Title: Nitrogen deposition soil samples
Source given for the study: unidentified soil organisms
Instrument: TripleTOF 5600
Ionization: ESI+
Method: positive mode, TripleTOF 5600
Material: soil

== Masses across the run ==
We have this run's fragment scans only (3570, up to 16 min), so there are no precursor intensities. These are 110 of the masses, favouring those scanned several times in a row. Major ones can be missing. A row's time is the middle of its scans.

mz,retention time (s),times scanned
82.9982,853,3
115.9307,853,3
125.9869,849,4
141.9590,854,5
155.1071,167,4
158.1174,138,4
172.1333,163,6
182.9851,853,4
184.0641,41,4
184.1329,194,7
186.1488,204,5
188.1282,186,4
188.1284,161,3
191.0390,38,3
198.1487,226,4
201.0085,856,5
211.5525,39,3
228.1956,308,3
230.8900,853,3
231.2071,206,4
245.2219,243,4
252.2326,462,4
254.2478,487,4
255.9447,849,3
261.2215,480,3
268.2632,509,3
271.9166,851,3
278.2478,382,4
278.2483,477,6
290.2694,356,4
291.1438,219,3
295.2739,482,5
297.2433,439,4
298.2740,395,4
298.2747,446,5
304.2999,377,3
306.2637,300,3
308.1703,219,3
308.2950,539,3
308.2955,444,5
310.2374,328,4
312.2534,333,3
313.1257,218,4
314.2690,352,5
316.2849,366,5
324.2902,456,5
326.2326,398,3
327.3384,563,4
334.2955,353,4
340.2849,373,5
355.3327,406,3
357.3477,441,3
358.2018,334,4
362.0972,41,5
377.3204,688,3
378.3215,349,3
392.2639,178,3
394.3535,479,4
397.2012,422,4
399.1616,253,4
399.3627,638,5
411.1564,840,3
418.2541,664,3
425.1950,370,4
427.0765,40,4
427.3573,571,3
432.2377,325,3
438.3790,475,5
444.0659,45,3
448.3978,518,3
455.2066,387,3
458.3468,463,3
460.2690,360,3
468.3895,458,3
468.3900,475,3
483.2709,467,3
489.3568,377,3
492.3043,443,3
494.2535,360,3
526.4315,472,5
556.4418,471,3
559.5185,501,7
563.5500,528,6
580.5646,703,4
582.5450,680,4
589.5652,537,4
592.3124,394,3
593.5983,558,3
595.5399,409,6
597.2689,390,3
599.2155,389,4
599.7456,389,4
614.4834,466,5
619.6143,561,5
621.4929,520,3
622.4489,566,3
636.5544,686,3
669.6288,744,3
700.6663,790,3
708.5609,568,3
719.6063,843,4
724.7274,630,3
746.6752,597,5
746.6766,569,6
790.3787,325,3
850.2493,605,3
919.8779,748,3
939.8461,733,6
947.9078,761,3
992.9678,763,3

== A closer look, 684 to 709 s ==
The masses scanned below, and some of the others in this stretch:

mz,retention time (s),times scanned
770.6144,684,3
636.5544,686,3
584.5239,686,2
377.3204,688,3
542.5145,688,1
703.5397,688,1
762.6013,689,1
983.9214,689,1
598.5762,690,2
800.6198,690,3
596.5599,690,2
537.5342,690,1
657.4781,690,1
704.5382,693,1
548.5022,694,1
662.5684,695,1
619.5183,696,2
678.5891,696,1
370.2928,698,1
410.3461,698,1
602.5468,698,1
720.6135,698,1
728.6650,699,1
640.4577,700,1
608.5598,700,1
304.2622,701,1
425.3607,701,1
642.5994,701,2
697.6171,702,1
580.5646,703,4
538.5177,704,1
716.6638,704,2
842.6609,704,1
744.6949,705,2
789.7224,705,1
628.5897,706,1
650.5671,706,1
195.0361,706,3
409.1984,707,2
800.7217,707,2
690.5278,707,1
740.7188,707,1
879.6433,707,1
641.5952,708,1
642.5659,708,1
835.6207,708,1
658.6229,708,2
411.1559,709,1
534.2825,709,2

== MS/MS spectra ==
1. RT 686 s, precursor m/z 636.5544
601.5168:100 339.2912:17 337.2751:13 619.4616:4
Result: C39H74NO5+; most likely C39H70O5 as [M+NH4]+. No structure assigned. Estimated probability 0.96. Likely class: Glycerolipids.
Assigned peaks: 601.5168 = C39H69O4+ | 339.2912 = C21H39O3+ | 337.2751 = C21H37O3+

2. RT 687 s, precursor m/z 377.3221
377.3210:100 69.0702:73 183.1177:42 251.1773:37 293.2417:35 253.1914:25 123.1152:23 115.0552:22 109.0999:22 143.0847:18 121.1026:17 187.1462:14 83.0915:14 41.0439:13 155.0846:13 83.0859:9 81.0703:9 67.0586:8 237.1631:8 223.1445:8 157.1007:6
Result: Composition C28H41+; not identified further. A better scan would help confirm this. Estimated probability 0.92.
Structure candidates, most likely first: 5,6-Epoxyergosterol, CC(C)C(C)C=CC(C)C1CCC2C3=CC4OC45CC(O)CCC5(C)C3CCC21C as [M+H-2H2O]+ 17% | 1alpha-hydroxyvitamin D2, C=C1C(=CC=C2CCCC3(C)C2CCC3C(C)C=CC(C)C(C)C)CC(O)CC1O as [M+H-2H2O]+ 4% | Cc1c2c(cc3c1CCC1(C)C3=CCC1C(C)C=CC(C)C(C)C)CCCC2 as [M+H]+ 3% | something else 76%
Assigned peaks: 377.3210 = C28H41+ (precursor) | 237.1631 = C18H21+ | 183.1177 = C14H15+ | 157.1007 = C12H13+ | 155.0846 = C12H11+ | 143.0847 = C11H11+ | 121.1026 = C9H13+ | 115.0552 = C9H7+ | 109.0999 = C8H13+ | 83.0859 = C6H11+ | 81.0703 = C6H9+ | 69.0702 = C5H9+

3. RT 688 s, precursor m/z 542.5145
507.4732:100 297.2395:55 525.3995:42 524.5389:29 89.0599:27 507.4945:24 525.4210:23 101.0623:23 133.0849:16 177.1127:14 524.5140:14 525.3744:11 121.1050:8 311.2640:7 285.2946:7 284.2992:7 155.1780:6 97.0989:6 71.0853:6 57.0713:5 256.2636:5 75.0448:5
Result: Best ion formula, uncertain: C33H68NO4+. A better scan would help confirm this.

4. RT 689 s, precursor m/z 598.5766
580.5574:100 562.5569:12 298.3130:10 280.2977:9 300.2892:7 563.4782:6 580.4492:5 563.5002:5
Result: Best ion formula, uncertain: C37H76NO4+. A better scan would help confirm this.

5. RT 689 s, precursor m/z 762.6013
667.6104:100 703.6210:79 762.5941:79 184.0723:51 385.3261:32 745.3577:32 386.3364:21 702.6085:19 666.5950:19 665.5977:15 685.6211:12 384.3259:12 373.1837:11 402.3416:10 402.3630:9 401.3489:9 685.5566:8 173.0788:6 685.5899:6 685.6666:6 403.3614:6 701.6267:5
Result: Fragments are those of a phosphatidylcholine. Mass fits PC 34:0, C42H84NO8P, as [M+H]+. Only the total of carbons and double bonds is known.
Assigned peaks: 762.5941 = C42H85NO8P+ (precursor) | 685.5899 = C41H82O5P+ | 666.5950 = C41H81NO3P+ | 384.3259 = C26H42NO+ | 184.0723 = C5H15NO4P+

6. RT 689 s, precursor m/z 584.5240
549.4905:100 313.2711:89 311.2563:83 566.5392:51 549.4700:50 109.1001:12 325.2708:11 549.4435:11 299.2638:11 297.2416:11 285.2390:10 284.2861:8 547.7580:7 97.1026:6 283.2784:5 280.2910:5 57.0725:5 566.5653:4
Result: Fragments are those of a diacylglycerol. Mass fits DG 16:0_16:1, C35H66O5, as [M+NH4]+.
Assigned peaks: 549.4905 = C35H65O4+ | 311.2563 = C19H35O3+ | 297.2416 = C18H33O3+ | 109.1001 = C8H13+ | 97.1026 = C7H13+

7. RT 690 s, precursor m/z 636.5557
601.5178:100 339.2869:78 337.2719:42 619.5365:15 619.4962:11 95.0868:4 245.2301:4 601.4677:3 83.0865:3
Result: DG 18:1_18:2, C39H70O5, [M+NH4]+; diacylglycerol by its class-specific fragments.
Assigned peaks: 601.5178 = C39H69O4+ | 339.2869 = C21H39O3+ | 337.2719 = C21H37O3+ | 95.0868 = C7H11+

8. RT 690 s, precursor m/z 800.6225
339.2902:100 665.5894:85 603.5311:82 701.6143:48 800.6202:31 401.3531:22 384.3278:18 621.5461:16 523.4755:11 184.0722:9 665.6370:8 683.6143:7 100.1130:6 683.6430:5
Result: Precursor ion composition C45H86NO10+; no structure assigned.
Assigned peaks: 800.6202 = C45H86NO10+ (precursor) | 683.6143 = C42H83O6+ | 621.5461 = C39H73O5+ | 603.5311 = C39H71O4+ | 523.4755 = C33H63O4+ | 384.3278 = C26H42NO+ | 339.2902 = C21H39O3+ | 100.1130 = C6H14N+

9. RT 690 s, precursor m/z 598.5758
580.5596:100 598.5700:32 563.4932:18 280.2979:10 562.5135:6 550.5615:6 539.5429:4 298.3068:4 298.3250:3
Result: Best ion formula, uncertain: C37H76NO4+. A better scan would help confirm this.

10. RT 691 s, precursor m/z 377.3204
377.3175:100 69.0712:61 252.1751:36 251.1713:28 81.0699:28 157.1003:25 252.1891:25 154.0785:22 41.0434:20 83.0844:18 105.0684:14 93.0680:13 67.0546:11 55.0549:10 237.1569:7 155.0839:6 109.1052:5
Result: Best ion formula, uncertain: C28H41+. Estimated probability 0.57.
Assigned peaks: 377.3175 = C28H41+ (precursor) | 157.1003 = C12H13+ | 83.0844 = C6H11+ | 81.0699 = C6H9+ | 69.0712 = C5H9+ | 67.0546 = C5H7+ | 55.0549 = C4H7+

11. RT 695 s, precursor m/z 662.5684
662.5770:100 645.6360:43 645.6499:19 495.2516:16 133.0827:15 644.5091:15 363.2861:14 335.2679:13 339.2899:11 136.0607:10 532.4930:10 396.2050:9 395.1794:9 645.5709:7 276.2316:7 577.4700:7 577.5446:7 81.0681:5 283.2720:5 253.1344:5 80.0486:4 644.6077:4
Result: Best ion formula, uncertain: C41H76NO5+.

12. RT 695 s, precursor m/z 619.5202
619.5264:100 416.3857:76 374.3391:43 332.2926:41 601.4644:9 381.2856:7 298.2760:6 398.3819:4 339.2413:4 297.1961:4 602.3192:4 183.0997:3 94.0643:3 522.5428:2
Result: C41H67N2O2+; most likely C41H66N2O2 as [M+H]+. No structure assigned. Estimated probability 0.91. Likely class: Benzene and substituted derivatives.
Structure candidates for C41H66N2O2 [M+H]+, most likely first: CCCCCCCCCCCCCCCC(=O)N(C(=O)Nc1c(C(C)C)cccc1C(C)C)c1c(C(C)C)cccc1C(C)C (in silico) 16% | something else 84%
Assigned peaks: 619.5264 = C41H67N2O2+ (precursor) | 416.3857 = C28H50NO+ | 398.3819 = C28H48N+ | 374.3391 = C25H44NO+ | 339.2413 = C22H31N2O+ | 332.2926 = C22H38NO+ | 298.2760 = C18H36NO2+ | 297.1961 = C19H25N2O+

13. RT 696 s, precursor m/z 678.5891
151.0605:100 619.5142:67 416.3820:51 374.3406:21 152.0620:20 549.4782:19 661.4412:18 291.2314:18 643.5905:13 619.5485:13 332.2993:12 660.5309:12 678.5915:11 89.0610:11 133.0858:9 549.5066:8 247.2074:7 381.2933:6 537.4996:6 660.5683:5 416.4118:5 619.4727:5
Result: Losses from the precursor: C3H9N to 619.5142. Low-mass fragments fit 89.0610 C4H9O2+. No formula scored well. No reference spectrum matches.

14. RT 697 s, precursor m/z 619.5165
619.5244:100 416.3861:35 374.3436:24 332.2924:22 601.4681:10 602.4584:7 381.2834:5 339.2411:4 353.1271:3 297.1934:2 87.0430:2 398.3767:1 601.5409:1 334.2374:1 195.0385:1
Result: C41H67N2O2+; most likely C41H66N2O2 as [M+H]+. No structure assigned. Estimated probability 0.91. Likely class: Benzene and substituted derivatives.
Structure candidates for C41H66N2O2 [M+H]+, most likely first: CCCCCCCCCCCCCCCC(=O)N(C(=O)Nc1c(C(C)C)cccc1C(C)C)c1c(C(C)C)cccc1C(C)C (in silico) 16% | something else 84%
Assigned peaks: 619.5244 = C41H67N2O2+ (precursor) | 416.3861 = C28H50NO+ | 398.3767 = C28H48N+ | 374.3436 = C25H44NO+ | 339.2411 = C22H31N2O+ | 332.2924 = C22H38NO+ | 87.0430 = C4H7O2+

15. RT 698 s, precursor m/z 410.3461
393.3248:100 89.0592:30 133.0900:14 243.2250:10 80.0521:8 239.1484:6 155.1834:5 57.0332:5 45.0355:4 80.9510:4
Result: C21H48NO6+; most likely C21H44O6 as [M+NH4]+. No structure assigned. Estimated probability 0.96. Likely class: Organooxygen compounds.
Structure candidates for C21H44O6 [M+NH4]+, most likely first: 2-[2-[2-[2-(2-undecoxyethoxy)ethoxy]ethoxy]ethoxy]ethanol, CCCCCCCCCCCOCCOCCOCCOCCOCCO 46% | CCCCCCCC(C)CCOCCOCCOCCOCCOCCO 4% | CC(C)CCCCCCCCOCCOCCOCCOCCOCCO 3% | something else 47%
Assigned peaks: 393.3248 = C21H45O6+ | 239.1484 = C10H23O6+ | 57.0332 = C3H5O+

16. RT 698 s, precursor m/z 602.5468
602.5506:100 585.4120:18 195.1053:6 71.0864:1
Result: Composition C37H73NNaO3+; not identified further. Another ion of the same compound would help confirm this.

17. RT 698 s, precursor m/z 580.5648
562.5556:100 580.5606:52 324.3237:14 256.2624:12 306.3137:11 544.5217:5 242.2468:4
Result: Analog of Cer 35:1;O2; mass difference +28.0313, +C2H4. (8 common, 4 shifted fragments) That gives C37H73NO3 ([M+H]+). Likely change: C2H4 more (chain two carbons longer, or two methyls). The formula is firmer than the structure.
Assigned peaks: 580.5606 = C37H74NO3+ (precursor) | 562.5556 = C37H72NO2+ | 324.3237 = C21H42NO+ | 306.3137 = C21H40N+ | 256.2624 = C16H34NO+ | 242.2468 = C15H32NO+

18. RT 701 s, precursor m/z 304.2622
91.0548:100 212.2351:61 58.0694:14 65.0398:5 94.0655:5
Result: Low-mass fragments fit 91.0548 C7H7+, 65.0398 C5H5+. Possible markers: 91.0548 (benzyl or tropylium). No formula scored well. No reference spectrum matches.

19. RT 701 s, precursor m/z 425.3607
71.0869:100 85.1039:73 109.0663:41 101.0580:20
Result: Tentatively DINCH, CC(C)CCCCCCOC(=O)C1CCCCC1C(=O)OCCCCCCC(C)C or a related isomer (C26H48O4, [M+H]+). Estimated probability 0.62.
Structure candidates for C26H48O4 [M+H]+, most likely first: DINCH, CC(C)CCCCCCOC(=O)C1CCCCC1C(=O)OCCCCCCC(C)C 48% | something else 52%
Assigned peaks: 109.0663 = C7H9O+ | 71.0869 = C5H11+

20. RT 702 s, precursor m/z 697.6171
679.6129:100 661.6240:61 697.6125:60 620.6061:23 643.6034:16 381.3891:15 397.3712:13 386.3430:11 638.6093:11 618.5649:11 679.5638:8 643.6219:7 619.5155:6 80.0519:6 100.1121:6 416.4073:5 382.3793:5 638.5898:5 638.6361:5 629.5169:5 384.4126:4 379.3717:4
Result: Best ion formula, uncertain: C42H82NO6+. The selected precursor is its M+1 isotope peak. Estimated probability 0.79.

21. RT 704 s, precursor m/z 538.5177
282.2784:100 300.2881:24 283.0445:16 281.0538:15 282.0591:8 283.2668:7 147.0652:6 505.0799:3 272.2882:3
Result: Composition C34H68NO3+; not identified further. A better scan would help confirm this. Estimated probability 0.97.
Assigned peaks: 300.2881 = C18H38NO2+ | 282.2784 = C18H36NO+

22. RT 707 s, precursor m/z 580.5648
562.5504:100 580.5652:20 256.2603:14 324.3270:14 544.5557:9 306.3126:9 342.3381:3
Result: Composition C37H74NO3+; not identified further. A better scan would help confirm this.

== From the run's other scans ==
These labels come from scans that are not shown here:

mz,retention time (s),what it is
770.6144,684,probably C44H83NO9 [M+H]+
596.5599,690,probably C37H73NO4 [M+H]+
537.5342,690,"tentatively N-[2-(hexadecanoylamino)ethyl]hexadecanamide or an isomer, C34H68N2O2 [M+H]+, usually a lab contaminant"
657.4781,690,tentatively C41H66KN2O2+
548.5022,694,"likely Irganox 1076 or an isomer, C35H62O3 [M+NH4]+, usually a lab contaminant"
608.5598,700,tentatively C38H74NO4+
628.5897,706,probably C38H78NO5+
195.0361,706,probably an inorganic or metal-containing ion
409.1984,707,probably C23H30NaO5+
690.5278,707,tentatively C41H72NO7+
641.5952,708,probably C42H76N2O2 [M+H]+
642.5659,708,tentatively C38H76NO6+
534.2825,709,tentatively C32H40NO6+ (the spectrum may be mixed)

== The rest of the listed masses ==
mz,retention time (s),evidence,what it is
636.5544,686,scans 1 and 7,"DG 18:1_18:2, C39H70O5 [M+NH4]+"
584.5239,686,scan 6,"DG 16:0_16:1, C35H66O5 [M+NH4]+"
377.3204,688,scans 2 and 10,probably C28H41+
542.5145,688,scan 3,tentatively C33H68NO4+
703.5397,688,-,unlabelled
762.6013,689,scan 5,"PC 34:0, C42H84NO8P [M+H]+"
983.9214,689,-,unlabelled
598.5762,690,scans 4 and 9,tentatively C37H76NO4+
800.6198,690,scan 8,C45H86NO10+
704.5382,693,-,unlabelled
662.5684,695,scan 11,tentatively C41H76NO5+
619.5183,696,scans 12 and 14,probably C41H66N2O2 [M+H]+
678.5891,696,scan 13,unlabelled
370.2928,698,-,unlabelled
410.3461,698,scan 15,probably C21H44O6 [M+NH4]+
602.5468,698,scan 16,probably C37H73NNaO3+
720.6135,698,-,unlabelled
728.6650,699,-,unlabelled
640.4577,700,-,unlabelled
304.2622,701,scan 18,unlabelled
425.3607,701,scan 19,"tentatively DINCH or an isomer, C26H48O4 [M+H]+, usually a lab contaminant"
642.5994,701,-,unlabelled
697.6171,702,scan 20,perhaps an isotope peak of C42H82NO6+
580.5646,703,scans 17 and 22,probably C37H73NO3 [M+H]+
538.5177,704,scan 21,probably C34H68NO3+
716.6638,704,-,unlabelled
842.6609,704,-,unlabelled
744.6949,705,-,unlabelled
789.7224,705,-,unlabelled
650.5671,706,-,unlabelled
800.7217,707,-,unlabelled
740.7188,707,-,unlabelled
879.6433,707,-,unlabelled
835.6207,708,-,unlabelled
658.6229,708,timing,probably [M+NH4]+ of the molecule that gives 641.5952 (C42H76N2O2)
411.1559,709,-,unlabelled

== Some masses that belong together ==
- At 708 s, 2 masses probably come from one molecule, C42H76N2O2: 641.5952 [M+H]+ and 658.6229 [M+NH4]+.